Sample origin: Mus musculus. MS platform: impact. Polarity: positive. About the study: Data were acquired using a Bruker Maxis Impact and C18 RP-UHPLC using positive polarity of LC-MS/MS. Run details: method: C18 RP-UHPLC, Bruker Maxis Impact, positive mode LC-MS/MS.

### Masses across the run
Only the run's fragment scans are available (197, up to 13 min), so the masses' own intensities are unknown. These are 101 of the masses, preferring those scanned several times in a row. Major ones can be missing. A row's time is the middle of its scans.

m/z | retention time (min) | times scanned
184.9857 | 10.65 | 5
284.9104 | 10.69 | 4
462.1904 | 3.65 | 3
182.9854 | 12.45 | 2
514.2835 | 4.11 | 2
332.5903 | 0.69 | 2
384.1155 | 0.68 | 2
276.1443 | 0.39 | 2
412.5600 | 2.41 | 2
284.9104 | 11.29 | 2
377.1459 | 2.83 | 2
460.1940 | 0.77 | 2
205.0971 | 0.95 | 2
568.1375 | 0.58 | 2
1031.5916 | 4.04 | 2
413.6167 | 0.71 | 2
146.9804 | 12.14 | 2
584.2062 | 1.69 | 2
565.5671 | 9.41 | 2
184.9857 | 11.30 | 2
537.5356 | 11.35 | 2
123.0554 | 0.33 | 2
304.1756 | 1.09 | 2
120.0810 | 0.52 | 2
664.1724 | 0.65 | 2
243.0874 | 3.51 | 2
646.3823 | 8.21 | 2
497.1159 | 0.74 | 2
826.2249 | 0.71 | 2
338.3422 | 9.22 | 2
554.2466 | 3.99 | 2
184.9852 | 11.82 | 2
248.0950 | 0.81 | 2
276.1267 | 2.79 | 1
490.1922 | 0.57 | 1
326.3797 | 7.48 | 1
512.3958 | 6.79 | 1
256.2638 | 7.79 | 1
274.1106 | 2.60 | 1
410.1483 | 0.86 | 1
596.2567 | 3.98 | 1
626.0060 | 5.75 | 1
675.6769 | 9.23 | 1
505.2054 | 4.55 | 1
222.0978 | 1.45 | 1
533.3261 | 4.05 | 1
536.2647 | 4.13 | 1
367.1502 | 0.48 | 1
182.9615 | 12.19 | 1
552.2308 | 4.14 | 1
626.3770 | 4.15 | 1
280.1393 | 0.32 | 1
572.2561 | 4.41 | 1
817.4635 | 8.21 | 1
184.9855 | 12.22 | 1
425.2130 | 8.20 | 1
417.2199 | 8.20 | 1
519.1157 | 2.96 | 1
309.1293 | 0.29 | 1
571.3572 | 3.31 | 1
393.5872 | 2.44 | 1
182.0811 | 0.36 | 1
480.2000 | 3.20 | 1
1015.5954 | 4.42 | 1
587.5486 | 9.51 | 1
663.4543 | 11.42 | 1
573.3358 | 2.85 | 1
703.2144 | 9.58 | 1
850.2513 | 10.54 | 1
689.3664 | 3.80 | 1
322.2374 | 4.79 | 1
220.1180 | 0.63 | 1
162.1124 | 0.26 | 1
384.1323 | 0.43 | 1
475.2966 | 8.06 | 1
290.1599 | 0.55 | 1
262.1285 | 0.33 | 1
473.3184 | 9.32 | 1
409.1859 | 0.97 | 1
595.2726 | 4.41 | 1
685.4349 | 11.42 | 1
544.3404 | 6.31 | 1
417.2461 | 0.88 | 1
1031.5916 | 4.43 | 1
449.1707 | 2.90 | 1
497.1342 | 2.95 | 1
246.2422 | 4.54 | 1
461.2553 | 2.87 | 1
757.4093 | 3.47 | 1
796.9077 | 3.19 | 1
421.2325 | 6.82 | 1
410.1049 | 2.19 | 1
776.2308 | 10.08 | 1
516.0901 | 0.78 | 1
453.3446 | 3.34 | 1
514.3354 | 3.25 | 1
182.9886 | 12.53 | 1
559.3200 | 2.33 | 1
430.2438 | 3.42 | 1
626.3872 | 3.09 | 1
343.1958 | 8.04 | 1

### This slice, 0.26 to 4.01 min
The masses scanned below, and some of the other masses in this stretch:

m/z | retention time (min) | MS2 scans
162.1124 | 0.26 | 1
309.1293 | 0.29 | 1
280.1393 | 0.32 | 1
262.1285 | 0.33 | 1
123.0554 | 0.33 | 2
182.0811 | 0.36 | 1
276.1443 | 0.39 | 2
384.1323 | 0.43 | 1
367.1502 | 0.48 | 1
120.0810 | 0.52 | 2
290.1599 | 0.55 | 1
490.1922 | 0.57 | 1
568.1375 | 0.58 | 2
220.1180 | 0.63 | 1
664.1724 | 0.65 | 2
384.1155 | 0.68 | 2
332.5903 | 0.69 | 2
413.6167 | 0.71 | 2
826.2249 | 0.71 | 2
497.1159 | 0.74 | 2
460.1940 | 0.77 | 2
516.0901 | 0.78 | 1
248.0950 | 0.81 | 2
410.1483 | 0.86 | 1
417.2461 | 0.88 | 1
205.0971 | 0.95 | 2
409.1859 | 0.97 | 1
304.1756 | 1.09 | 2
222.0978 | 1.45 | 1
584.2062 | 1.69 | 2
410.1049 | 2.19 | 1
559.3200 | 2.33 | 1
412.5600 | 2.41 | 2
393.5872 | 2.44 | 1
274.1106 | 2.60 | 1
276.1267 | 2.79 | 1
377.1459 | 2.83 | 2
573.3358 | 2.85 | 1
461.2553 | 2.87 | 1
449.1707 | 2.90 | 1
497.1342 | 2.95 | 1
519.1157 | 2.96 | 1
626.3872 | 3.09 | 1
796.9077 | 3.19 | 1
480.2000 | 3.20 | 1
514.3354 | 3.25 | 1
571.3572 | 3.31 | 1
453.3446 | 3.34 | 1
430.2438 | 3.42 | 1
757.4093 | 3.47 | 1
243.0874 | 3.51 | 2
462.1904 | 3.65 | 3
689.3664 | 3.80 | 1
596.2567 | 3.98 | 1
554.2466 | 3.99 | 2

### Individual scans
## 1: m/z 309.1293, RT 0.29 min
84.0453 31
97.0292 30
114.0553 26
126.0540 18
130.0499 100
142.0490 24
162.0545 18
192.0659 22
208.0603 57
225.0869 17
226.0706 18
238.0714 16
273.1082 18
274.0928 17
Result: [M+H]+ of C11H20N2O8; best candidate, uncertain: NC(=O)CCC(NCC(=O)C(O)C(O)C(O)CO)C(=O)O.
Peak formulas, by exact mass:
- 274.0928 C11H16NO7+ (loss of H2O + NH3)
- 273.1082 C11H17N2O6+ (loss of 2 H2O)
- 238.0714 C11H12NO5+
- 226.0706 C10H12NO5+
- 225.0869 C10H13N2O4+
- 208.0603 C10H10NO4+
- 192.0659 C10H10NO3+
- 162.0545 C9H8NO2+
- 130.0499 C5H8NO3+ (loss of C6H13NO5)
- 114.0553 C5H8NO2+ (loss of C6H13NO6)
- 97.0292 C5H5O2+
- 84.0453 C4H6NO+
Ranked candidates for C11H20N2O8 [M+H]+:
- 56% NC(=O)CCC(NCC(=O)C(O)C(O)C(O)CO)C(=O)O
- 44% none of these

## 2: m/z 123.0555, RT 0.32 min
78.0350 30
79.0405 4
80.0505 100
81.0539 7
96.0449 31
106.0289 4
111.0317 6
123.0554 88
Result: [M+H]+ of C6H6N2O, probably Nicotinamide, NC(=O)c1cccnc1. A better scan would help confirm this.
Peak formulas, by exact mass:
- 123.0554 C6H7N2O+ (precursor)
- 106.0289 C6H4NO+ (loss of NH3)
- 96.0449 C5H6NO+ (loss of HCN)
- 80.0505 C5H6N+ (loss of HNCO)
Ranked candidates for C6H6N2O [M+H]+:
- 86% Nicotinamide, NC(=O)c1cccnc1
- 14% none of these

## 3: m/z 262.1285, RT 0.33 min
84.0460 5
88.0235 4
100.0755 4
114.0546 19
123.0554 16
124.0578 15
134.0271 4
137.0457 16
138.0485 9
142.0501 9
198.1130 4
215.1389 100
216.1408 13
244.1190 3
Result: Ion formula probably C11H20NO6+. Some main peaks are unassigned, so the spectrum may be mixed.

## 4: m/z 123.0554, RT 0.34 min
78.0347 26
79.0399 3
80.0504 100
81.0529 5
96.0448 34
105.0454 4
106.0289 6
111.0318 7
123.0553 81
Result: [M+H]+ of C6H6N2O, probably Nicotinamide, NC(=O)c1cccnc1. Likely class: Pyridines and derivatives. A better scan would help confirm this.
Peak formulas, by exact mass:
- 123.0553 C6H7N2O+ (precursor)
- 106.0289 C6H4NO+ (loss of NH3)
- 96.0448 C5H6NO+ (loss of HCN)
- 80.0504 C5H6N+ (loss of HNCO)
- 78.0347 C5H4N+ (loss of CH3NO)
Ranked candidates for C6H6N2O [M+H]+:
- 89% Nicotinamide, NC(=O)c1cccnc1
- 11% none of these

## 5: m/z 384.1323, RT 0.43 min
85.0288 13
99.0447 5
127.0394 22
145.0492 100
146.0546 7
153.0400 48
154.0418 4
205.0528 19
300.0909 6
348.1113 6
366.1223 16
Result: Losses from the precursor: H2O to 366.1223. By mass alone: 127.0394 C6H7O3+, 99.0447 C5H7O2+, 85.0288 C4H5O2+.

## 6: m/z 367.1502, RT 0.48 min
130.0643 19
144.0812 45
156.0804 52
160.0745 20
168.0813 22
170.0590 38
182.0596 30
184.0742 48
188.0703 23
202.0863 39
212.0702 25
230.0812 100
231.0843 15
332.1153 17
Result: By mass alone: 156.0804 C11H10N+, 144.0812 C10H10N+.

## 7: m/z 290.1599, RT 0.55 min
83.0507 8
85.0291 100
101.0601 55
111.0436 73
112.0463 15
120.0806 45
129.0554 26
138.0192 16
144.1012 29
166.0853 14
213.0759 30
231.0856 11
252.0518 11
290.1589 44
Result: Likely the lipid CAR 6:1;O2 (C13H23NO6, [M+H]+).
Peak formulas, by exact mass:
- 290.1589 C13H24NO6+ (precursor)
- 213.0759 C10H13O5+
- 144.1012 C7H14NO2+ (loss of C6H10O4)
- 138.0192 C6H4NO3+
- 129.0554 C6H9O3+ (loss of C7H15NO3)
- 120.0806 C8H10N+
- 111.0436 C6H7O2+ (loss of C7H17NO4)
- 101.0601 C5H9O2+ (loss of C8H15NO4)
- 85.0291 C4H5O2+

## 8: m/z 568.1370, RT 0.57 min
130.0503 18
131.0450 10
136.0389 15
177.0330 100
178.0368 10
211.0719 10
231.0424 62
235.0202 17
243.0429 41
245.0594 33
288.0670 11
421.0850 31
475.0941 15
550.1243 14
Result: By mass alone: 130.0503 C5H8NO3+. Ranked ion formulas (unconfirmed): C20H31N3O12PS+, score 0.12; C21H31ClN3O11S+, score 0.11.

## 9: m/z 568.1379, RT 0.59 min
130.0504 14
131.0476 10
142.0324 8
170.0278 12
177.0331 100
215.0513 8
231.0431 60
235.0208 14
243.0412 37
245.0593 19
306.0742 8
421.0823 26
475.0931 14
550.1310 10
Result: By mass alone: 130.0504 C5H8NO3+. Ranked ion formulas (unconfirmed): C27H26N3O9S+, score 0.10.

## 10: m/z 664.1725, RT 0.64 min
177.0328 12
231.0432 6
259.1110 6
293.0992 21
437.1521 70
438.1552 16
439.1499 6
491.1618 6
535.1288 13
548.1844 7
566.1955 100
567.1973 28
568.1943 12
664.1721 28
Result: Losses from the precursor: H3PO4 to 566.1955, C5H7NO3 to 535.1288.

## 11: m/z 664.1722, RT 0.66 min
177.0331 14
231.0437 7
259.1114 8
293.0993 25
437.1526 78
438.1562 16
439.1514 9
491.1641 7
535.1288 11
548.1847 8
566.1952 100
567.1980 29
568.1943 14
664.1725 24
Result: Losses from the precursor: H3PO4 to 566.1952, C5H7NO3 to 535.1288.

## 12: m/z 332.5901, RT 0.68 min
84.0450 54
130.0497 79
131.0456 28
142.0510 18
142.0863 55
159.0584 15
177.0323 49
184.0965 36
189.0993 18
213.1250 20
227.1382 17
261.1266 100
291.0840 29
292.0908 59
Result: By mass alone: 130.0497 C5H8NO3+, 84.0450 C4H6NO+. Often a marker: 84.0450 (glutamate or glutamine fragment); isomers are possible.

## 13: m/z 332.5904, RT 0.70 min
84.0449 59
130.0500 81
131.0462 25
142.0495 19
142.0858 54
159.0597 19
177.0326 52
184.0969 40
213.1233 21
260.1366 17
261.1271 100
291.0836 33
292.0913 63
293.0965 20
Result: By mass alone: 130.0500 C5H8NO3+, 84.0449 C4H6NO+. Often a marker: 84.0449 (glutamate or glutamine fragment); isomers are possible.

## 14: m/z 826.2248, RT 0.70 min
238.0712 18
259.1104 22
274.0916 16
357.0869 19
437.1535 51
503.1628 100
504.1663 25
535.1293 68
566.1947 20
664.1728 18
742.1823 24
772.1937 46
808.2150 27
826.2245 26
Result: Losses from the precursor: H2O to 808.2150, 3 H2O to 772.1937, C6H10O5 to 664.1728.

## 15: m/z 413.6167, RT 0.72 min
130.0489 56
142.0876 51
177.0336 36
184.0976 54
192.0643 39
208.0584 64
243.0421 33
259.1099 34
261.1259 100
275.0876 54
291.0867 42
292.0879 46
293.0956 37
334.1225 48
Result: No confident match or formula.

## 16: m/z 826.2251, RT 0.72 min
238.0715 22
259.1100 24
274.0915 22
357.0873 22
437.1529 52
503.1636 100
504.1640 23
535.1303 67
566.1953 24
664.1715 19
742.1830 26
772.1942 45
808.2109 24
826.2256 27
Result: Losses from the precursor: 3 H2O to 772.1942, C6H10O5 to 664.1715.

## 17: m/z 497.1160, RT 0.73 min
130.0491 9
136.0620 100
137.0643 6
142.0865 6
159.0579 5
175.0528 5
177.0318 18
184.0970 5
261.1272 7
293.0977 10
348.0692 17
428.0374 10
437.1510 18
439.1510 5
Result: By mass alone: 142.0865 C7H12NO2+, 136.0620 C5H6N5+. Often a marker: 136.0620 (protonated adenine); isomers are possible.

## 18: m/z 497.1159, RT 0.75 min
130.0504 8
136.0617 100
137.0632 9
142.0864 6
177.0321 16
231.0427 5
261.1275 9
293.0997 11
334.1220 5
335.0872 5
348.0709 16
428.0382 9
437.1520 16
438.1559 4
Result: By mass alone: 142.0864 C7H12NO2+, 130.0504 C5H8NO3+.

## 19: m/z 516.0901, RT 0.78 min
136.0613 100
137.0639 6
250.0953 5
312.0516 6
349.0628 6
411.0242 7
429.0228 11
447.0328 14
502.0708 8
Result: Ion C14H24N5O12P2+, likely [M+H]+ of C14H23N5O12P2; structure open.
Peak formulas, by exact mass:
- 447.0328 C10H17N4O12P2+ (loss of C4H7N)
- 312.0516 C8H16N3O6P2+
- 250.0953 C8H17N3O4P+
Ranked candidates for C14H23N5O12P2 [M+H]+:
- 50% CC(O)C(O)COP(=O)(O)OP(=O)(O)OCC1OC(n2cnc3c(N)ncnc32)C(O)C1O
- 50% none of these

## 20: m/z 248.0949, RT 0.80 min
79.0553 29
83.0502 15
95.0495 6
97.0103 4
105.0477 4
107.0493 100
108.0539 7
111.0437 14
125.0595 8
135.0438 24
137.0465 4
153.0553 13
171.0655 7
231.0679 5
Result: Ion formula probably C10H18NO4S+.
Peak formulas, by exact mass:
- 171.0655 C8H11O4+ (loss of C2H7NS)
- 153.0553 C8H9O3+
- 135.0438 C8H7O2+
- 125.0595 C7H9O2+ (loss of C3H9NO2S)
- 111.0437 C6H7O2+ (loss of C4H11NO2S)
- 107.0493 C7H7O+
- 95.0495 C6H7O+ (loss of C4H11NO3S)
- 83.0502 C5H7O+ (loss of C5H11NO3S)
- 79.0553 C6H7+ (loss of C4H11NO4S)

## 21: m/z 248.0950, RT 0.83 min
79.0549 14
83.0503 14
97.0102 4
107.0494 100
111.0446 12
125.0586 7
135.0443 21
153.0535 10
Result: Ion formula probably C10H18NO4S+.
Peak formulas, by exact mass:
- 135.0443 C8H7O2+
- 111.0446 C6H7O2+ (loss of C4H11NO2S)
- 107.0494 C7H7O+
- 79.0549 C6H7+ (loss of C4H11NO4S)

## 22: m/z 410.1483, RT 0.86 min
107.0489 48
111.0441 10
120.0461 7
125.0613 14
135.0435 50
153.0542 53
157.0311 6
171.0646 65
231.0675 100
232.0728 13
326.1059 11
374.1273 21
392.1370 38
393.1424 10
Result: Losses from the precursor: H2O to 392.1370, 2 H2O to 374.1273. By mass alone: 111.0441 C6H7O2+.

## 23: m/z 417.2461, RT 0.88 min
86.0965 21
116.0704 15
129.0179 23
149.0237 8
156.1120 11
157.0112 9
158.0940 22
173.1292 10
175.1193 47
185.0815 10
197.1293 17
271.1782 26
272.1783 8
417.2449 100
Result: Ion C17H33N6O6+, likely [M+H]+ of C17H32N6O6; structure open. Likely class: Polypeptides.
Peak formulas, by exact mass:
- 417.2449 C17H33N6O6+ (precursor)
- 197.1293 C10H17N2O2+
- 175.1193 C6H15N4O2+
- 173.1292 C8H17N2O2+
- 149.0237 C8H5O3+
- 129.0179 C5H5O4+
- 116.0704 C5H10NO2+
- 86.0965 C5H12N+

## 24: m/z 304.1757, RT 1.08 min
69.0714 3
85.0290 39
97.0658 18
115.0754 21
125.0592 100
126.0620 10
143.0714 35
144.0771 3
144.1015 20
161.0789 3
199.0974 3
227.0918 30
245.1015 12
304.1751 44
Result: Tentatively the lipid CAR 7:1;O2 (C14H25NO6, [M+H]+).
Peak formulas, by exact mass:
- 304.1751 C14H26NO6+ (precursor)
- 245.1015 C11H17O6+ (loss of C3H9N)
- 227.0918 C11H15O5+
- 144.1015 C7H14NO2+ (loss of C7H12O4)
- 143.0714 C7H11O3+ (loss of C7H15NO3)
- 125.0592 C7H9O2+ (loss of C7H17NO4)
- 115.0754 C6H11O2+ (loss of C8H15NO4)
- 97.0658 C6H9O+
- 85.0290 C4H5O2+

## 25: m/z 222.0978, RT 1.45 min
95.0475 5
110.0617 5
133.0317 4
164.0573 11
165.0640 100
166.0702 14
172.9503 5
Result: Ion C9H12N5O2+, likely [M+H]+ of C9H11N5O2; structure open. A better scan would help confirm this.
Peak formulas, by exact mass:
- 165.0640 C6H7N5O+•
- 164.0573 C6H6N5O+ (loss of C3H6O)
Ranked candidates:
- 44% Isosepiapterin, CCC(=O)C1=Nc2c([nH]c(N)nc2=O)NC1 as [M+H]+
- 3% Dihydrobiopterin, CC(O)C(O)C1=Nc2c([nH]c(N)nc2=O)NC1 as [M+H-H2O]+
- 53% none of these

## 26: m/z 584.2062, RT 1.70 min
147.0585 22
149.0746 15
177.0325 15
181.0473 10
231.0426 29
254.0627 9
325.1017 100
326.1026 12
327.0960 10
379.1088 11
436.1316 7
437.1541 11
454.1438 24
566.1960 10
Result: Ion formula probably C21H38N5O10S2+.
Peak formulas, by exact mass:
- 566.1960 C21H36N5O9S2+ (loss of H2O)
- 454.1438 C15H28N5O7S2+ (loss of C6H10O3)
- 437.1541 C16H29N4O6S2+ (loss of C5H9NO4)
- 181.0473 C5H13N2OS2+
- 149.0746 C5H13N2OS+
- 147.0585 C5H11N2OS+

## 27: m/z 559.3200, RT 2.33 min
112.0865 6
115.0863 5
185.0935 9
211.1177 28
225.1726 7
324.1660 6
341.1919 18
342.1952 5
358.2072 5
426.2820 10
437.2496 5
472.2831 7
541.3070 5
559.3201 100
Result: Ion C23H43N8O8+, likely [M+H]+ of C23H42N8O8; structure open.
Peak formulas, by exact mass:
- 559.3201 C23H43N8O8+ (precursor)
- 341.1919 C13H29N2O8+
- 211.1177 C8H19O6+
- 115.0863 C5H11N2O+
- 112.0865 C5H10N3+

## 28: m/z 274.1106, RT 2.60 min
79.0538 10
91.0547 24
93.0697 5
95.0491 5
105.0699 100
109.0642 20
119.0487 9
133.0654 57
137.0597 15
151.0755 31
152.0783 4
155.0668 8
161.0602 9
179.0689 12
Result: Ion formula probably C12H20NO4S+.
Peak formulas, by exact mass:
- 161.0602 C10H9O2+
- 151.0755 C9H11O2+ (loss of C3H9NO2S)
- 137.0597 C8H9O2+ (loss of C4H11NO2S)
- 133.0654 C9H9O+
- 119.0487 C8H7O+
- 109.0642 C7H9O+ (loss of C5H11NO3S)
- 105.0699 C8H9+ (loss of C4H11NO4S)
- 95.0491 C6H7O+ (loss of C6H13NO3S)
- 93.0697 C7H9+ (loss of C5H11NO4S)
- 91.0547 C7H7+ (loss of C5H13NO4S)
- 79.0538 C6H7+ (loss of C6H13NO4S)

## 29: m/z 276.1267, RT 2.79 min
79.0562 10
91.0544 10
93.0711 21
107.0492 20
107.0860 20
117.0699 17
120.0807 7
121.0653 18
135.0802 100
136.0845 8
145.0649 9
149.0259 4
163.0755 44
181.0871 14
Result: Ion formula probably C12H22NO4S+.
Peak formulas, by exact mass:
- 181.0871 C10H13O3+
- 163.0755 C10H11O2+
- 145.0649 C10H9O+
- 135.0802 C9H11O+
- 121.0653 C8H9O+
- 117.0699 C9H9+
- 107.0860 C8H11+ (loss of C4H11NO4S)
- 107.0492 C7H7O+
- 91.0544 C7H7+

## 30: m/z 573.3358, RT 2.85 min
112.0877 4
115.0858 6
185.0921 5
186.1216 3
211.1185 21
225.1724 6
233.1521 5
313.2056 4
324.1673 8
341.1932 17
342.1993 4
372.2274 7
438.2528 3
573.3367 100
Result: Ion C24H45N8O8+, likely [M+H]+ of C24H44N8O8; structure open.
Peak formulas, by exact mass:
- 573.3367 C24H45N8O8+ (precursor)
- 372.2274 C21H30N3O3+
- 233.1521 C11H17N6+
- 185.0921 C8H13N2O3+
- 112.0877 C5H10N3+

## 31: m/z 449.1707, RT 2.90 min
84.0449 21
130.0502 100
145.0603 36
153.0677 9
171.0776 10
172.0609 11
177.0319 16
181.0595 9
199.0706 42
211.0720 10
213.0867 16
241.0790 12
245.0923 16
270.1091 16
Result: By mass alone: 130.0502 C5H8NO3+, 84.0449 C4H6NO+. Often a marker: 84.0449 (glutamate or glutamine fragment); isomers are possible.

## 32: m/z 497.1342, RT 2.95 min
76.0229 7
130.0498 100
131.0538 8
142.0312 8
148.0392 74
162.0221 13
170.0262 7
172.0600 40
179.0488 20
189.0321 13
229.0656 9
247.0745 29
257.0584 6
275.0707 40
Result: Ion C20H25N4O9S+, likely [M+H]+ of C20H24N4O9S; structure open. Likely class: Carboxylic acids and derivatives.
Peak formulas, by exact mass:
- 247.0745 C9H15N2O4S+
- 172.0600 C7H10NO4+
- 162.0221 C5H8NO3S+
- 148.0392 C8H6NO2+
- 130.0498 C5H8NO3+
Ranked candidates for C20H24N4O9S [M+H]+:
- 10% CC(=O)NC(CCC(=O)NC(CSC(=O)c1ccccc1NC=O)C(=O)NCC(=O)O)C(=O)O (in silico)
- 90% none of these

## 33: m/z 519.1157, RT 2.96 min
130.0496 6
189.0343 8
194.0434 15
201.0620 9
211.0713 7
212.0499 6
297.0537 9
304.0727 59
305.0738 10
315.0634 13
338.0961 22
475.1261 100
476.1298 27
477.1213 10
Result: Elutes with scan 32, and together they fit one molecule, C20H24N4O9S, as [M+H]+ there and [M+Na]+ here. That would make the ion C20H24N4NaO9S+.
Peak formulas, by exact mass:
- 475.1261 C19H24N4NaO7S+ (loss of CO2)
- 211.0713 C9H11N2O4+
- 201.0620 C6H9N4O4+
- 194.0434 C7H9NNaO4+
- 130.0496 C5H8NO3+

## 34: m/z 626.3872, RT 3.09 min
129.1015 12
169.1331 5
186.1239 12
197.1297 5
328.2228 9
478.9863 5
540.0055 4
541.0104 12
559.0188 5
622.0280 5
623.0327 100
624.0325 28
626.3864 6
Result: Ion C29H52N7O8+, likely [M+H]+ of C29H51N7O8; structure open. Some main peaks are unassigned, so the spectrum may be mixed.

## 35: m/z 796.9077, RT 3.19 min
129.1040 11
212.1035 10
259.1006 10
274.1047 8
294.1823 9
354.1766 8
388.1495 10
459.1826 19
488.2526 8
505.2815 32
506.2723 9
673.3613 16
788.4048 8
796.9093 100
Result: No annotation.

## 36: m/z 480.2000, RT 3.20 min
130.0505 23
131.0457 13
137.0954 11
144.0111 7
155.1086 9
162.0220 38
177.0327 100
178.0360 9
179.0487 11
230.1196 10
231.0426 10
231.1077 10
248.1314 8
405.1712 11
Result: Ion C19H34N3O9S+, likely [M+H]+ of C19H33N3O9S; structure open.
Peak formulas, by exact mass:
- 405.1712 C17H29N2O7S+ (loss of C2H5NO2)
- 248.1314 C11H22NO3S+
- 231.1077 C14H17NS+•
- 177.0327 C5H9N2O3S+
- 162.0220 C5H8NO3S+
- 144.0111 C5H6NO2S+
- 131.0457 C4H7N2O3+
- 130.0505 C5H8NO3+
Ranked candidates for C19H33N3O9S [M+H]+:
- 18% CCCCCC(O)C(CC(=O)O)SCC(NC(=O)CCC(N)C(=O)O)C(=O)NCC(=O)O (in silico)
- 82% none of these

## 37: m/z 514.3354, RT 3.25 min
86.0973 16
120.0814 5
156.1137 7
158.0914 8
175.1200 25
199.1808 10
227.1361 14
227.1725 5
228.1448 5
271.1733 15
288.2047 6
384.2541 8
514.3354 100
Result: Ion C23H44N7O6+, likely [M+H]+ of C23H43N7O6; structure open.
Peak formulas, by exact mass:
- 514.3354 C23H44N7O6+ (precursor)
- 384.2541 C22H32N4O2+•
- 271.1733 C7H23N6O5+
- 227.1361 C6H19N4O5+
- 199.1808 C11H23N2O+
- 175.1200 C6H15N4O2+
- 156.1137 C7H14N3O+
- 120.0814 C8H10N+
- 86.0973 C5H12N+

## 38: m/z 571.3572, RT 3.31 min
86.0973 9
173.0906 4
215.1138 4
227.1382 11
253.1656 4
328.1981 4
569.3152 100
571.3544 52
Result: Ion formula probably C25H47N8O7+. Some main peaks are unassigned, so the spectrum may be mixed.

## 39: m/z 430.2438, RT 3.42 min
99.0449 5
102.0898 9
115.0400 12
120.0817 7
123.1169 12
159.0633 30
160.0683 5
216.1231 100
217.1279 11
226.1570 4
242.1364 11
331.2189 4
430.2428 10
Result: By mass alone: 123.1169 C9H15+, 120.0817 C8H10N+, 99.0449 C5H7O2+.

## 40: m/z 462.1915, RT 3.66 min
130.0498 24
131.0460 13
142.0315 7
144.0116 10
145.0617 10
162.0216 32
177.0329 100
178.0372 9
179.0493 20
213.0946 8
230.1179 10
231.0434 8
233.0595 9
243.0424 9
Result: Ion C19H32N3O8S+, likely [M+H]+ of C19H31N3O8S; structure open. Likely class: Carboxylic acids and derivatives. A better scan would help confirm this.
Peak formulas, by exact mass:
- 230.1179 C14H16NO2+
- 213.0946 C11H17O2S+
- 145.0617 C5H9N2O3+
- 144.0116 C5H6NO2S+
- 142.0315 C6H8NOS+
- 131.0460 C4H7N2O3+
- 130.0498 C5H8NO3+
Ranked candidates for C19H31N3O8S [M+H]+:
- 12% CCCCCC1OC(=O)CC1SCC(NC(=O)CCC(N)C(=O)O)C(=O)NCC(=O)O (in silico)
- 88% none of these

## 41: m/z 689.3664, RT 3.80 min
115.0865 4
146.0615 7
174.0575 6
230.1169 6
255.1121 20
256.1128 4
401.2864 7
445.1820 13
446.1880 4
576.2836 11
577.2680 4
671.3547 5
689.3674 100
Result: Losses from the precursor: H2O to 671.3547. By mass alone: 115.0865 C5H11N2O+.

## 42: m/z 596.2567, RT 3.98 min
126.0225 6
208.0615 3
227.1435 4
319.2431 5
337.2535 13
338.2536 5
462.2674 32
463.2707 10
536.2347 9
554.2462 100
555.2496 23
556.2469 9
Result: Ion C26H46NO10S2+, likely [M+H]+ of C26H45NO10S2; structure open. Likely class: Steroids and steroid derivatives.
Peak formulas, by exact mass:
- 554.2462 C24H44NO9S2+ (loss of C2H2O)
- 536.2347 C24H42NO8S2+ (loss of C2H4O2)
- 338.2536 C16H36NO6+
- 337.2535 C24H33O+
- 319.2431 C24H31+
- 126.0225 C2H8NO3S+
Ranked candidates for C26H45NO10S2 [M+H]+:
- 45% 3-Sulfocholyltaurine, CC(CCC(=O)NCCS(=O)(=O)O)C1CCC2C3C(O)CC4CC(OS(=O)(=O)O)CCC4(C)C3CC(O)C12C
- 7% CC(CCC(=O)NCCS(=O)(=O)O)C1CCC2C3C(OS(=O)(=O)O)CC4CC(O)CCC4(C)C3CC(O)C12C
- 48% none of these

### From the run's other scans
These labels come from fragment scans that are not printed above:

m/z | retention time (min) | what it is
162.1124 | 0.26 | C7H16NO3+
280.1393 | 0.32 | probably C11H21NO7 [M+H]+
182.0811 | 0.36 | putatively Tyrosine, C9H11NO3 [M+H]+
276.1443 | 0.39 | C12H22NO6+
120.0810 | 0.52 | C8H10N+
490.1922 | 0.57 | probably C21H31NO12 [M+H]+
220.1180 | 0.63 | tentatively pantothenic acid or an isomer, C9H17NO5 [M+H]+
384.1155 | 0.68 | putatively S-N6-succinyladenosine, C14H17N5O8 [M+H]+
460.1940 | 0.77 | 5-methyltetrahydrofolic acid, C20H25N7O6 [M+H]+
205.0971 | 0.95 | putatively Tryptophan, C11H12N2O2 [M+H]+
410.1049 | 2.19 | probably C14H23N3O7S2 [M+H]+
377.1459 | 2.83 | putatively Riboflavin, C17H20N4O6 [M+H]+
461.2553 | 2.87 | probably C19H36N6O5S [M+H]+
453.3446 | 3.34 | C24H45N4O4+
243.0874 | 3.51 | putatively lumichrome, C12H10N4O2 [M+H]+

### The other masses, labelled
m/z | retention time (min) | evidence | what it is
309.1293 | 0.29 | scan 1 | tentatively NC(=O)CCC(NCC(=O)C(O)C(O)C(O)CO)C(=O)O, C11H20N2O8 [M+H]+
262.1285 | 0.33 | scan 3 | tentatively C11H20NO6+ (the spectrum may be mixed)
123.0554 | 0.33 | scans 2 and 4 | likely Nicotinamide, C6H6N2O [M+H]+
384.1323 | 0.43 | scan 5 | no label
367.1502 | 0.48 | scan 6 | no label
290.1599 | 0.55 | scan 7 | likely CAR 6:1;O2, C13H23NO6 [M+H]+
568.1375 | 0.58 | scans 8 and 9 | no label
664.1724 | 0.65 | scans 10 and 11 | no label
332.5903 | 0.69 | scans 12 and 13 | no label
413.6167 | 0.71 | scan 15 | no label
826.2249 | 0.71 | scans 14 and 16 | no label
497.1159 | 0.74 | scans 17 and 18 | no label
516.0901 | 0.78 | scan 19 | probably C14H23N5O12P2 [M+H]+
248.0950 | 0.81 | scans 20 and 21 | tentatively C10H18NO4S+
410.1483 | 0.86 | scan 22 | no label
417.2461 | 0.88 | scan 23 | probably C17H32N6O6 [M+H]+
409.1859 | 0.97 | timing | probably [2M+H]+ of the molecule that gives 205.0971 (putatively Tryptophan)
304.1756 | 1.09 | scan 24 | tentatively CAR 7:1;O2, C14H25NO6 [M+H]+
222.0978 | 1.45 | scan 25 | probably C9H11N5O2 [M+H]+
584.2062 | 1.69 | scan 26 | tentatively C21H38N5O10S2+
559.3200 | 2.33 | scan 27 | probably C23H42N8O8 [M+H]+
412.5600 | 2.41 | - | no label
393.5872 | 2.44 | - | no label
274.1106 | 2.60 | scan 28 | tentatively C12H20NO4S+
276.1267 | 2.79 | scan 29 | tentatively C12H22NO4S+
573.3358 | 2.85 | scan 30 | probably C24H44N8O8 [M+H]+
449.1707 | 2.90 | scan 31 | no label
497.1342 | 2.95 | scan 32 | probably C20H24N4O9S [M+H]+
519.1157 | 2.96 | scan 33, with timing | probably [M+Na]+ of the molecule that gives 497.1342 (C20H24N4O9S)
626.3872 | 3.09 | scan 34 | probably C29H51N7O8 [M+H]+ (the spectrum may be mixed)
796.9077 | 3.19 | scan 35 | no label
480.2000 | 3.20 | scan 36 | probably C19H33N3O9S [M+H]+
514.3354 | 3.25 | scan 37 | probably C23H43N7O6 [M+H]+
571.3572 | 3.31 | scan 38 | tentatively C25H47N8O7+ (the spectrum may be mixed)
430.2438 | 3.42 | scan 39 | no label
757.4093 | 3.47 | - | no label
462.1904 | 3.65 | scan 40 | probably C19H31N3O8S [M+H]+
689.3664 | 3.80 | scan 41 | no label
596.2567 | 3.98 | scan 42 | probably C26H45NO10S2 [M+H]+
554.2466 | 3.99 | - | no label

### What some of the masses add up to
- At 0.95 min, 2 masses probably come from one molecule, putatively Tryptophan (C11H12N2O2): 205.0971 [M+H]+ and 409.1859 [2M+H]+.
- At 2.95 min, 2 masses probably come from one molecule, C20H24N4O9S: 497.1342 [M+H]+ and 519.1157 [M+Na]+.